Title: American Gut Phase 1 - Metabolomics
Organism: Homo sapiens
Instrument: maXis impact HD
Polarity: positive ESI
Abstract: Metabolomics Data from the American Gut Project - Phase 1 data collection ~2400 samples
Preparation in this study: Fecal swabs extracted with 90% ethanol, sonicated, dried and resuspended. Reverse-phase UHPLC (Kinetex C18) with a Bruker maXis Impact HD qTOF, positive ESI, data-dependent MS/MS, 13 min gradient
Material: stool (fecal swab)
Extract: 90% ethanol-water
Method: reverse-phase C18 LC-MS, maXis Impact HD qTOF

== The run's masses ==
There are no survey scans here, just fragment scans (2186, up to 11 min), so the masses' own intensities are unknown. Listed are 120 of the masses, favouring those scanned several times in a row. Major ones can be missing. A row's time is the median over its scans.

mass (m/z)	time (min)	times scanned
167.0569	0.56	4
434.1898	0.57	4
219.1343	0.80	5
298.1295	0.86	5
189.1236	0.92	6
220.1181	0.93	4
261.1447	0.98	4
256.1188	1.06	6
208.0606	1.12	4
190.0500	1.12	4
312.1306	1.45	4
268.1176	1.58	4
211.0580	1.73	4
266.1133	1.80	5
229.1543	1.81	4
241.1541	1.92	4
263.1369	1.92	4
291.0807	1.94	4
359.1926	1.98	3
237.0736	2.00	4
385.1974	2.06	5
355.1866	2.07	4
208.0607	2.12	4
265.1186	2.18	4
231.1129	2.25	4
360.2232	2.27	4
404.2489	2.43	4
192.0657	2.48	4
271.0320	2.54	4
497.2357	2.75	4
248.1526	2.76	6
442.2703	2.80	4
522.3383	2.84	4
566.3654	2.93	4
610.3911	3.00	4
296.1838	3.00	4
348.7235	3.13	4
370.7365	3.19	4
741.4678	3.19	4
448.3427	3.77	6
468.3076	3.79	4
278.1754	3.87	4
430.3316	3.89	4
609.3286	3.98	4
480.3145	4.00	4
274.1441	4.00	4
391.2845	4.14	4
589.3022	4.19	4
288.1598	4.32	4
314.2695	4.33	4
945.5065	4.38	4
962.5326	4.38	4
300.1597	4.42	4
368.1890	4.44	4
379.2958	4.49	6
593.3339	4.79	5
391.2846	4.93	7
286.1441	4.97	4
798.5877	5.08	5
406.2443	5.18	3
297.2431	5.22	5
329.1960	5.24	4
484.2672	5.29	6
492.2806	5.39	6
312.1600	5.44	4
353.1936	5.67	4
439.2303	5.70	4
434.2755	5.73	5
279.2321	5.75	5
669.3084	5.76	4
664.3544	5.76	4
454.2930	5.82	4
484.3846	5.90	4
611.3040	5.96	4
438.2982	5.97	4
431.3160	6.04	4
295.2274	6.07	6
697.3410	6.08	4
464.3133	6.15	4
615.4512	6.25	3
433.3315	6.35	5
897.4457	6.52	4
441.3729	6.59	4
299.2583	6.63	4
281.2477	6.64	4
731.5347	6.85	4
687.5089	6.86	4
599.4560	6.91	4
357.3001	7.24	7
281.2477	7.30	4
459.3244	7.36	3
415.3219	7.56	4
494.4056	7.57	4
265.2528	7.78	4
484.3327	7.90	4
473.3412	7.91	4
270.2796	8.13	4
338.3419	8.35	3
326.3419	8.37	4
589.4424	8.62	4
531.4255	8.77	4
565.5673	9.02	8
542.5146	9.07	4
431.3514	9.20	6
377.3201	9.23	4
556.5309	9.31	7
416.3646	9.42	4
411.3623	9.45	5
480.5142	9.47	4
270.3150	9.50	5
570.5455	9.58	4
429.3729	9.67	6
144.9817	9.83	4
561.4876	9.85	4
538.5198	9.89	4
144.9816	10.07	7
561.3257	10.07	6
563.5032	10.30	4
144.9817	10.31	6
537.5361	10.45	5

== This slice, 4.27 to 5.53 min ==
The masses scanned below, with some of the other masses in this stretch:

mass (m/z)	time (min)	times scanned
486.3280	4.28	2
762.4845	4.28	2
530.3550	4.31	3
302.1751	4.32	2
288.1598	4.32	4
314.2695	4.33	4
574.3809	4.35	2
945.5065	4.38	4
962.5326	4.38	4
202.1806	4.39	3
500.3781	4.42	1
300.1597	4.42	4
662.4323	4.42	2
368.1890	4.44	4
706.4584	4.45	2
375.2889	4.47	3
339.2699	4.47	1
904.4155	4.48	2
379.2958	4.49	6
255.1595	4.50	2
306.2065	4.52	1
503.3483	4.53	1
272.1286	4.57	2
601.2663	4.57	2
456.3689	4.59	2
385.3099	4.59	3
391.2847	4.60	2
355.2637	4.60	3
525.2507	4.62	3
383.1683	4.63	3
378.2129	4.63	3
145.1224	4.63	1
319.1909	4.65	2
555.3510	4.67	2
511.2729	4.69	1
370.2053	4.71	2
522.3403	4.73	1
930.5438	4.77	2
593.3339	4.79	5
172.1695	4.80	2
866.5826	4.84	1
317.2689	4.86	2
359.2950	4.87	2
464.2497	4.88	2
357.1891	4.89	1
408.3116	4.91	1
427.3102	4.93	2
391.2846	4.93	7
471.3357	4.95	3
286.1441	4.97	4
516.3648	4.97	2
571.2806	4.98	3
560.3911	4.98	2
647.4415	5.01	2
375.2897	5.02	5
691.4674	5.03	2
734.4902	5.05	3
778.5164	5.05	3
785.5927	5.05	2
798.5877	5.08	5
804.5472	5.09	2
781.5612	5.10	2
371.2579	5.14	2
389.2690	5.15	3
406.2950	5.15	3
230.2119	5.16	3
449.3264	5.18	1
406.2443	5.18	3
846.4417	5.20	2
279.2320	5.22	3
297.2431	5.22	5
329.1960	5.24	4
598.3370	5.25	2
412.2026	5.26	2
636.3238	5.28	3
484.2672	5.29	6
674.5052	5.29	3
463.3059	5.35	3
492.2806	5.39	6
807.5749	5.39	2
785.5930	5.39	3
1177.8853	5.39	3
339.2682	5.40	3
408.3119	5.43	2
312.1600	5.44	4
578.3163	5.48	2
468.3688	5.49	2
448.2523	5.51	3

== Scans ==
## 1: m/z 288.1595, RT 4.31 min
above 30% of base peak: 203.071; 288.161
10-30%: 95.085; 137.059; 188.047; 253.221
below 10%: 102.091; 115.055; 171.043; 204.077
C17H22NO3+; most likely C17H21NO3 as [M+H]+. No structure assigned. Confidence 0.94.
Peak assignments: m/z 288.161 C17H22NO3+ precursor | m/z 203.071 C12H11O3+ (C5H11N lost) | m/z 188.047 C11H8O3+• | m/z 137.059 C8H9O2+ | m/z 115.055 C9H7+ | m/z 102.091 C5H12NO+ | m/z 95.085 C7H11+

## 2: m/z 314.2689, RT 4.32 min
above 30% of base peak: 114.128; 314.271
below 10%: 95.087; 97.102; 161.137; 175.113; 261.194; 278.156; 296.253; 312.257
C18H36NO3+; most likely C18H35NO3 as [M+H]+. No structure assigned. Confidence 0.89.
Peak assignments: m/z 314.271 C18H36NO3+ precursor | m/z 114.128 C7H16N+ | m/z 97.102 C7H13+

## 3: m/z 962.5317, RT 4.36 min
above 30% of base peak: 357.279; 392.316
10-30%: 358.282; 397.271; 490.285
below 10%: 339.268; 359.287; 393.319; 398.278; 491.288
Ion formula probably C48H84NO14S2+. This ion alone may not settle the call. Confidence 0.83.
Peak assignments: m/z 392.316 C24H42NO3+ | m/z 357.279 C24H37O2+ | m/z 339.268 C24H35O+

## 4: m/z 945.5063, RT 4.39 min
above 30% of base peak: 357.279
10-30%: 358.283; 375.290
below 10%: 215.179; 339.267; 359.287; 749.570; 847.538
The ion is C48H81O14S2+. Confidence 0.99.
Peak assignments: m/z 375.290 C24H39O3+ | m/z 357.279 C24H37O2+
Chance of each structure for C24H40O7S [2M+H]+: Ursodeoxycholic acid 3-sulfate, CC(CCC(=O)O)C1CCC2C3C(O)CC4CC(OS(=O)(=O)O)CCC4(C)C3CCC12C (0.13) | CC(CCC(=O)O)C1CCC2C3CCC4CC(OS(=O)(=O)O)CCC4(C)C3CC(O)C12C (0.12) | deoxycholic acid 12-sulfate, CC(CCC(=O)O)C1CCC2C3CCC4CC(O)CCC4(C)C3CC(OS(=O)(=O)O)C12C (0.06) | Chenodeoxycholic acid sulfate, CC(CCC(=O)O)C1CCC2C3C(OS(=O)(=O)O)CC4CC(O)CCC4(C)C3CCC12C (0.04) | something else (0.65)

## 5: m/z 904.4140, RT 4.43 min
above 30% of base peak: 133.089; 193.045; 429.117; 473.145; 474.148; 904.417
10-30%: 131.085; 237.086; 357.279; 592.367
Low-mass fragments fit 131.085 C10H11+.

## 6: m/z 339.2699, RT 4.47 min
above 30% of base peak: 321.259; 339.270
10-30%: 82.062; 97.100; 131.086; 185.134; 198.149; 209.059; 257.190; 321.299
Neutral losses: H2O to 321.259. Low-mass fragments fit 131.086 C10H11+.

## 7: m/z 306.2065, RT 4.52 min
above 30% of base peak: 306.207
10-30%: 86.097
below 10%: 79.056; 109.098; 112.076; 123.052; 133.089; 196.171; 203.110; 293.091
Ion formula probably C18H28NO3+.

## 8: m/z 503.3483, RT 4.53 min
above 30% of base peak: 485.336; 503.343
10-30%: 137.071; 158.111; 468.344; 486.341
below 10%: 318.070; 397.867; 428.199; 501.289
Low-mass fragments fit 137.071 C7H9N2O+.

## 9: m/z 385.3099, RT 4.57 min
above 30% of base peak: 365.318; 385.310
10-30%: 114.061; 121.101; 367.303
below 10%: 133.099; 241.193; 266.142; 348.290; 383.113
Ion formula probably C26H41O2+. A better scan would help confirm this.

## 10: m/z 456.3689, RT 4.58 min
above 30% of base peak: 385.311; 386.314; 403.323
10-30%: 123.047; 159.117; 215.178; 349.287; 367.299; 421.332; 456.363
C26H50NO5+; most likely C26H46O5 as [M+NH4]+. No structure assigned.

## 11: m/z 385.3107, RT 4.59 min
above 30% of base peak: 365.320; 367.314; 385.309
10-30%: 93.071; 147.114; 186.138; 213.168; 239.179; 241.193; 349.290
Ion formula probably C26H41O2+. A better scan would help confirm this. Much of the strong signal is not assigned to this ion.

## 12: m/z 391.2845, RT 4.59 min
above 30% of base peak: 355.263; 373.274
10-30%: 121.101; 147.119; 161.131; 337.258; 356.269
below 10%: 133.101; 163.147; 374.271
The ion is C24H39O4+. A better scan would help confirm this. Confidence 0.96.
Peak assignments: m/z 373.274 C24H37O3+ (H2O lost) | m/z 355.263 C24H35O2+ (2 H2O lost) | m/z 133.101 C10H13+ | m/z 121.101 C9H13+

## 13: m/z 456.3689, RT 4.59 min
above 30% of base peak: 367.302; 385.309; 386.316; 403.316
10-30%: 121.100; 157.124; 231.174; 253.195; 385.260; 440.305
Ion formula probably C26H50NO5+.

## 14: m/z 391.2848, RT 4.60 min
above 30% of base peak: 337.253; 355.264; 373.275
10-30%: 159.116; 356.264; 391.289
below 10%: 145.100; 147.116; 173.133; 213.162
The ion is C24H39O4+. A better scan would help confirm this. Confidence 0.96.
Peak assignments: m/z 391.289 C24H39O4+ precursor | m/z 355.264 C24H35O2+ (2 H2O lost) | m/z 337.253 C24H33O+ (3 H2O lost) | m/z 173.133 C13H17+ | m/z 159.116 C12H15+ | m/z 147.116 C11H15+ | m/z 145.100 C11H13+

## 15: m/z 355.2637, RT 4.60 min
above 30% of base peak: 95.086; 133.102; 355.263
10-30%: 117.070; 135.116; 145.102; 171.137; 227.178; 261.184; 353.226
Ion formula probably C24H35O2+.

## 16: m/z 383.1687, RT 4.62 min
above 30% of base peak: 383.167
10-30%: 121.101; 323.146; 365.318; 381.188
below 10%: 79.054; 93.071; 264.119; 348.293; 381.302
Ion formula probably C17H28NaO8+. A better scan would help confirm this.

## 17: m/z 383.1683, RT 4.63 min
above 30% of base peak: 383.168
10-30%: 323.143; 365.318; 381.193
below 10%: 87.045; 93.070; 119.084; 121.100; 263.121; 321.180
Ion formula probably C17H28NaO8+. A better scan would help confirm this.

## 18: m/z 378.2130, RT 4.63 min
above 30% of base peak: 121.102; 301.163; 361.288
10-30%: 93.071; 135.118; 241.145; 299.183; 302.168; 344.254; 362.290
Ion formula probably C17H32NO8+. A better scan would help confirm this.

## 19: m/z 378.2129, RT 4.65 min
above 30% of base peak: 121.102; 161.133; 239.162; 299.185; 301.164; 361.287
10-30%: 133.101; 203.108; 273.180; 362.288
Ion formula probably C17H32NO8+. A better scan would help confirm this.

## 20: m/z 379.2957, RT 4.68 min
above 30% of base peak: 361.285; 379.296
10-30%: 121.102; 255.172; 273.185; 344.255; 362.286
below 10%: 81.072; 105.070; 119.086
Ion formula probably C22H39N2O3+. Confidence 0.85.
Peak assignments: m/z 379.296 C22H39N2O3+ precursor | m/z 361.285 C22H37N2O2+ (H2O lost) | m/z 121.102 C9H13+ | m/z 119.086 C9H11+ | m/z 105.070 C8H9+

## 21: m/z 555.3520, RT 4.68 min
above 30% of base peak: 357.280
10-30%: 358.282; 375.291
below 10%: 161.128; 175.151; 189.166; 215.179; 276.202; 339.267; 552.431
C30H51O9+; most likely C30H50O9 as [M+H]+. No structure assigned. Confidence 0.86.
Peak assignments: m/z 375.291 C24H39O3+ | m/z 357.280 C24H37O2+ | m/z 215.179 C16H23+
Chance of each structure for C30H50O9 [M+H]+: chenodeoxycholic acid-3-O-glucoside, CC(CCC(=O)O)C1CCC2C3C(O)CC4CC(OC5OC(CO)C(O)C(O)C5O)CCC4(C)C3CCC12C (0.14) | CC(CCC(=O)O)C1CCC2C3CCC4CC(OC5OC(CO)C(O)C(O)C5O)CCC4(C)C3CC(O)C12C (0.13) | something else (0.73)

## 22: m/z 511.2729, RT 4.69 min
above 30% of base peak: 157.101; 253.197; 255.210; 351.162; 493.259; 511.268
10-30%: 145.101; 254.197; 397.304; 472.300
Ion formula probably C27H43O7S+.

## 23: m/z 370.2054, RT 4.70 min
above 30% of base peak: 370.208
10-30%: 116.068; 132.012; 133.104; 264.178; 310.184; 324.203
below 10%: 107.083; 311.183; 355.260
Neutral losses: C2H4O2 to 310.184.

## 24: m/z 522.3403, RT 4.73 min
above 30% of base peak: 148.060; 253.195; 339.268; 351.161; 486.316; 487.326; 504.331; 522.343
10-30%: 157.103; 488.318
Ion formula probably C27H49NNaO7+. Confidence 0.78.
Peak assignments: m/z 522.343 C27H49NNaO7+ precursor | m/z 504.331 C27H47NNaO6+ (H2O lost) | m/z 339.268 C24H35O+ | m/z 253.195 C19H25+ | m/z 148.060 C5H10NO4+

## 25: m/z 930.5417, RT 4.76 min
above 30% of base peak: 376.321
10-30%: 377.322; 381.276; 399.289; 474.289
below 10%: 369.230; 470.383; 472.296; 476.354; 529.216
Ion formula probably C47H80NO17+. Confidence 0.57.
Peak assignments: m/z 476.354 C32H46NO2+ | m/z 470.383 C27H52NO5+ | m/z 399.289 C26H39O3+ | m/z 376.321 C24H42NO2+

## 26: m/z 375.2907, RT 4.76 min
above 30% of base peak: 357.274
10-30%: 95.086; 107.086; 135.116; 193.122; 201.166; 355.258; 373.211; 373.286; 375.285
The ion is C24H39O3+. A better scan would help confirm this. Much of the strong signal is not assigned to this ion.

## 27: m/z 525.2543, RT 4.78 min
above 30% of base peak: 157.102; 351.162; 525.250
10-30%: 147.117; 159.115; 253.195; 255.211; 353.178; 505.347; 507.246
Low-mass fragments fit 147.117 C11H15+.

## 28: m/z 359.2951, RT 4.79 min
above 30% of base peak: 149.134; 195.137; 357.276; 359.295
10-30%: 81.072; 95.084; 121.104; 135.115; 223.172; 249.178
Ion formula probably C24H39O2+.

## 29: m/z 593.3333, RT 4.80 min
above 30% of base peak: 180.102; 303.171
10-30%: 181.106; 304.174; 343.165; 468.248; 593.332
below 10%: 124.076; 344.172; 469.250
C33H45N4O6+; most likely C33H44N4O6 as [M+H]+. No structure assigned. Confidence 0.99.
Peak assignments: m/z 468.248 C26H34N3O5+ | m/z 343.165 C19H23N2O4+ | m/z 303.171 C17H23N2O3+ | m/z 180.102 C10H14NO2+ | m/z 124.076 C7H10NO+
Chance of each structure for C33H44N4O6 [M+H]+: Urobilinogen, CCC1=C(C)C(Cc2[nH]c(Cc3[nH]c(CC4NC(=O)C(C)=C4CC)c(C)c3CCC(=O)O)c(CCC(=O)O)c2C)NC1=O (0.47) | CCC1=C(C)C(Cc2[nH]c(Cc3[nH]c(CC4NC(=O)C(CC)=C4C)c(C)c3CCC(=O)O)c(CCC(=O)O)c2C)NC1=O (0.14) | something else (0.39)

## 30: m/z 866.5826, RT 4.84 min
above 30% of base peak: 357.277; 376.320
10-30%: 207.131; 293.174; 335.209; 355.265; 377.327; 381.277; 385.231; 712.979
Unknown.

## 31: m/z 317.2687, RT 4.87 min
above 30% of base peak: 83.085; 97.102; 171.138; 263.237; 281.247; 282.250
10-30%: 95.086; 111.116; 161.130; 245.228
C18H37O4+; most likely C18H36O4 as [M+H]+. No structure assigned. Confidence 0.72.
Peak assignments: m/z 281.247 C18H33O2+ (2 H2O lost) | m/z 263.237 C18H31O+ (3 H2O lost) | m/z 171.138 C10H19O2+ | m/z 97.102 C7H13+ | m/z 95.086 C7H11+ | m/z 83.085 C6H11+
Chance of each structure for C18H36O4 [M+H]+: 9,10-Dihydroxystearic acid, CCCCCCCCC(O)C(O)CCCCCCCC(=O)O (0.26) | something else (0.74)

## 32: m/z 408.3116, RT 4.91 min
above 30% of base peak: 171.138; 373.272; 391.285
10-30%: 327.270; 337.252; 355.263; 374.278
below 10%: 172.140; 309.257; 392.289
C24H42NO4+; most likely C24H38O4 as [M+NH4]+. No structure assigned. Confidence 0.94. Class: Steroids and steroid derivatives.
Peak assignments: m/z 391.285 C24H39O4+ (NH3 lost) | m/z 355.263 C24H35O2+ (2 H2O + NH3 lost) | m/z 337.252 C24H33O+ | m/z 309.257 C23H33+ | m/z 171.138 C10H19O2+
Chance of each structure for C24H38O4 [M+NH4]+: 3a,7k-chenodeoxy-cholic-acid, CC(CCC(=O)O)C1CCC2C3C(=O)CC4CC(O)CCC4(C)C3CCC12C (0.08) | 12-Ketolithocholic acid, CC(CCC(=O)O)C1CCC2C3CCC4CC(O)CCC4(C)C3CC(=O)C12C (0.07) | something else (0.85)

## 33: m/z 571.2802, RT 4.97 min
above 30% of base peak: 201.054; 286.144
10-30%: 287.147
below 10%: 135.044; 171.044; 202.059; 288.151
The ion is C34H39N2O6+. Confidence 1.00.
Peak assignments: m/z 286.144 C17H20NO3+ | m/z 201.054 C12H9O3+ | m/z 135.044 C8H7O2+

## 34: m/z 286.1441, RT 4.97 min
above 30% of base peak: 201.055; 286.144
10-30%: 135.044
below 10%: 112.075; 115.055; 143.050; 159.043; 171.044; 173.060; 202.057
Putatively Piperine (C17H19NO3, [M+H]+): O=C(C=CC=Cc1ccc2c(c1)OCO2)N1CCCCC1.
Peak assignments: m/z 286.144 C17H20NO3+ precursor | m/z 201.055 C12H9O3+ from *C(=O)C=CC=Cc1ccc2c(c1)OCO2 | m/z 173.060 C11H9O2+ from *C=CC=Cc1ccc2c(c1)OCO2 | m/z 171.044 C11H7O2+ | m/z 159.043 C10H7O2+ | m/z 143.050 C10H7O+ | m/z 135.044 C8H7O2+ | m/z 115.055 C9H7+ | m/z 112.075 C6H10NO+ from *C(=O)N1CCCCC1

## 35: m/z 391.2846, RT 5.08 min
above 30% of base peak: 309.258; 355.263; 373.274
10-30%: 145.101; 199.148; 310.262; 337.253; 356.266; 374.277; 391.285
Elutes with scan 32, and together they fit one molecule, C24H38O4, as [M+NH4]+ there and [M+H]+ here. 12-Ketolithocholic acid, C24H38O4, [M+H]+, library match (level 2). SMILES CC(CCC(=O)O)C1CCC2C3CCC4CC(O)CCC4(C)C3CC(=O)C12C.
Peak assignments: m/z 391.285 C24H39O4+ precursor | m/z 373.274 C24H37O3+ (H2O lost) | m/z 355.263 C24H35O2+ (2 H2O lost) | m/z 337.253 C24H33O+ (3 H2O lost) | m/z 309.258 C23H33+ | m/z 199.148 C15H19+ | m/z 145.101 C11H13+

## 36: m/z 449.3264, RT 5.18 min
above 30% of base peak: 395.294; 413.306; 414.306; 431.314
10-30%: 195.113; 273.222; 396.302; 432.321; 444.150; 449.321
The ion is C27H45O5+. Confidence 0.99.
Peak assignments: m/z 449.321 C27H45O5+ precursor | m/z 431.314 C27H43O4+ (H2O lost) | m/z 413.306 C27H41O3+ (2 H2O lost) | m/z 396.302 C27H40O2+• | m/z 395.294 C27H39O2+ (3 H2O lost) | m/z 273.222 C19H29O+

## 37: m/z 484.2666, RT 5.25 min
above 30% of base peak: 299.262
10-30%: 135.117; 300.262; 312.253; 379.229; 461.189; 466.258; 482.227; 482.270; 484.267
Ion formula probably C21H43NO9P+.

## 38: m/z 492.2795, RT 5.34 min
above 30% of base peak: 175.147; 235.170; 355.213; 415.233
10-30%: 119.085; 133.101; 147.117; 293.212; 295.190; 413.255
The ion is C23H42NO10+. Confidence 0.94.
Peak assignments: m/z 415.233 C21H35O8+ (C2H7NO2 lost) | m/z 413.255 C22H37O7+ (CH5NO3 lost) | m/z 355.213 C22H29NO3+• | m/z 295.190 C17H27O4+ | m/z 293.212 C18H29O3+ | m/z 235.170 C15H23O2+ | m/z 175.147 C13H19+ | m/z 147.117 C11H15+ | m/z 133.101 C10H13+ | m/z 119.085 C9H11+

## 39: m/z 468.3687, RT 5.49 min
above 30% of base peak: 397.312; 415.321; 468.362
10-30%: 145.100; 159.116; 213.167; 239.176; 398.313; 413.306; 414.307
The ion is C27H50NO5+. Confidence 1.00.
Peak assignments: m/z 415.321 C27H43O3+ (2 H2O + NH3 lost) | m/z 397.312 C27H41O2+ | m/z 159.116 C12H15+

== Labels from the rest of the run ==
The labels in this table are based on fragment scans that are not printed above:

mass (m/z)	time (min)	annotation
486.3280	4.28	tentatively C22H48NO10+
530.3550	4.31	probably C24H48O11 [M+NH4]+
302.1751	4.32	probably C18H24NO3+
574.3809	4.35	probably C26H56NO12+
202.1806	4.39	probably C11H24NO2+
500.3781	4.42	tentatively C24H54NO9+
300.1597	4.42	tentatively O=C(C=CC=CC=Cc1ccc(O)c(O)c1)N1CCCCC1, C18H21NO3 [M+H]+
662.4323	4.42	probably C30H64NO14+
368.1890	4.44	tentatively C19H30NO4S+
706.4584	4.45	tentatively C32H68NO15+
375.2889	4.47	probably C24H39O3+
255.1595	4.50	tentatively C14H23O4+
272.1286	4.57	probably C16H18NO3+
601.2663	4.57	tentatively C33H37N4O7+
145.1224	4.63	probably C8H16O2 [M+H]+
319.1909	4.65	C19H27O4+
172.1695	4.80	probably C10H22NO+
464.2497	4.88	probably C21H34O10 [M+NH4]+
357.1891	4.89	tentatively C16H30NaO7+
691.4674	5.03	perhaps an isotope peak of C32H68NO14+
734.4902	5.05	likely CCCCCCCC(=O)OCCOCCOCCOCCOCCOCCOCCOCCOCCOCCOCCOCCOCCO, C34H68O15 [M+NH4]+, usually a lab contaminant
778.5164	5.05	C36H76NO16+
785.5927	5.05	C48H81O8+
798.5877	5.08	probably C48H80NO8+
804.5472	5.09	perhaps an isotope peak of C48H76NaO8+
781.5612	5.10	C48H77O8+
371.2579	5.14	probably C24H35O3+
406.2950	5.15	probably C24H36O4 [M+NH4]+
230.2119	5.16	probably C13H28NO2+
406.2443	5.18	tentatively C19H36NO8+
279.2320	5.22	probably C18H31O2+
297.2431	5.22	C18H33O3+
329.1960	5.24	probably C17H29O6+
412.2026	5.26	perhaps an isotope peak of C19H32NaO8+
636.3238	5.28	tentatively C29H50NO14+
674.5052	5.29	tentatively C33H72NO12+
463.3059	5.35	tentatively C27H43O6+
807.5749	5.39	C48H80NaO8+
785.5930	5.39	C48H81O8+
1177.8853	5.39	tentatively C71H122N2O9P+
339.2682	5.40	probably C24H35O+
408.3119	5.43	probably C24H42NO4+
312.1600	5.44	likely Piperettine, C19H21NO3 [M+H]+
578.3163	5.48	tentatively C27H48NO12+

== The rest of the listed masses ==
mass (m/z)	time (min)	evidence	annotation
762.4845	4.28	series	probably a PEG-type polymer or detergent, in a series 44.026 Da apart in neutral mass
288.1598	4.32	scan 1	probably C17H21NO3 [M+H]+
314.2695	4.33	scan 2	probably C18H35NO3 [M+H]+
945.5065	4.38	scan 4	C48H81O14S2+
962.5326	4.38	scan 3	tentatively C48H84NO14S2+
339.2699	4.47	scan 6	not assigned
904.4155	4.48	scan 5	not assigned
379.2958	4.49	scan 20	tentatively C22H39N2O3+
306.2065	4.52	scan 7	tentatively C18H28NO3+
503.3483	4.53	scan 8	not assigned
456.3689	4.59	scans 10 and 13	probably C26H46O5 [M+NH4]+
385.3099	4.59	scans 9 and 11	tentatively C26H41O2+
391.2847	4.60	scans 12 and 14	probably C24H39O4+
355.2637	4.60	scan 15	tentatively C24H35O2+
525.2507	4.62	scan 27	not assigned
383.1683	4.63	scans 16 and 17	tentatively C17H28NaO8+
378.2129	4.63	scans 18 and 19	tentatively C17H32NO8+
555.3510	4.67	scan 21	probably C30H50O9 [M+H]+
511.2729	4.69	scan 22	tentatively C27H43O7S+
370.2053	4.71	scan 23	not assigned
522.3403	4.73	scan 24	tentatively C27H49NNaO7+
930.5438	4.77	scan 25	tentatively C47H80NO17+
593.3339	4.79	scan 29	probably C33H44N4O6 [M+H]+
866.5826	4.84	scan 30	not assigned
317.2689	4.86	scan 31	probably C18H36O4 [M+H]+
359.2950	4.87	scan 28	tentatively C24H39O2+
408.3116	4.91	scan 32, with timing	probably [M+NH4]+ of the molecule that gives 391.2846 (putatively 12-Ketolithocholic acid)
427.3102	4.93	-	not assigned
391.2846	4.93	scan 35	putatively 12-Ketolithocholic acid, C24H38O4 [M+H]+
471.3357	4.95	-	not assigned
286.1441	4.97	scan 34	putatively Piperine, C17H19NO3 [M+H]+
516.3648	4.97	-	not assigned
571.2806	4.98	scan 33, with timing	probably [2M+H]+ of the molecule that gives 286.1441 (putatively Piperine)
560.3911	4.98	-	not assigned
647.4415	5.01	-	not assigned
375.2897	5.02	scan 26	probably C24H39O3+ (the spectrum may be mixed)
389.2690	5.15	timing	probably [M+H]+ of the molecule that gives 406.2950 (C24H36O4)
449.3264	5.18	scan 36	C27H45O5+
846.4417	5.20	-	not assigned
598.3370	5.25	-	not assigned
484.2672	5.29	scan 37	tentatively C21H43NO9P+
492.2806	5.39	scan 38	C23H42NO10+
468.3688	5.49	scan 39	C27H50NO5+
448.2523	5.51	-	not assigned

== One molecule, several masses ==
- At 4.93 min, 2 masses probably come from one molecule, putatively 12-Ketolithocholic acid (C24H38O4): 391.2846 [M+H]+ and 408.3116 [M+NH4]+.
- At 4.97 min, 2 masses probably come from one molecule, putatively Piperine (C17H19NO3): 286.1441 [M+H]+ and 571.2806 [2M+H]+.
- At 5.15 min, 2 masses probably come from one molecule, C24H36O4: 406.2950 [M+NH4]+ and 389.2690 [M+H]+.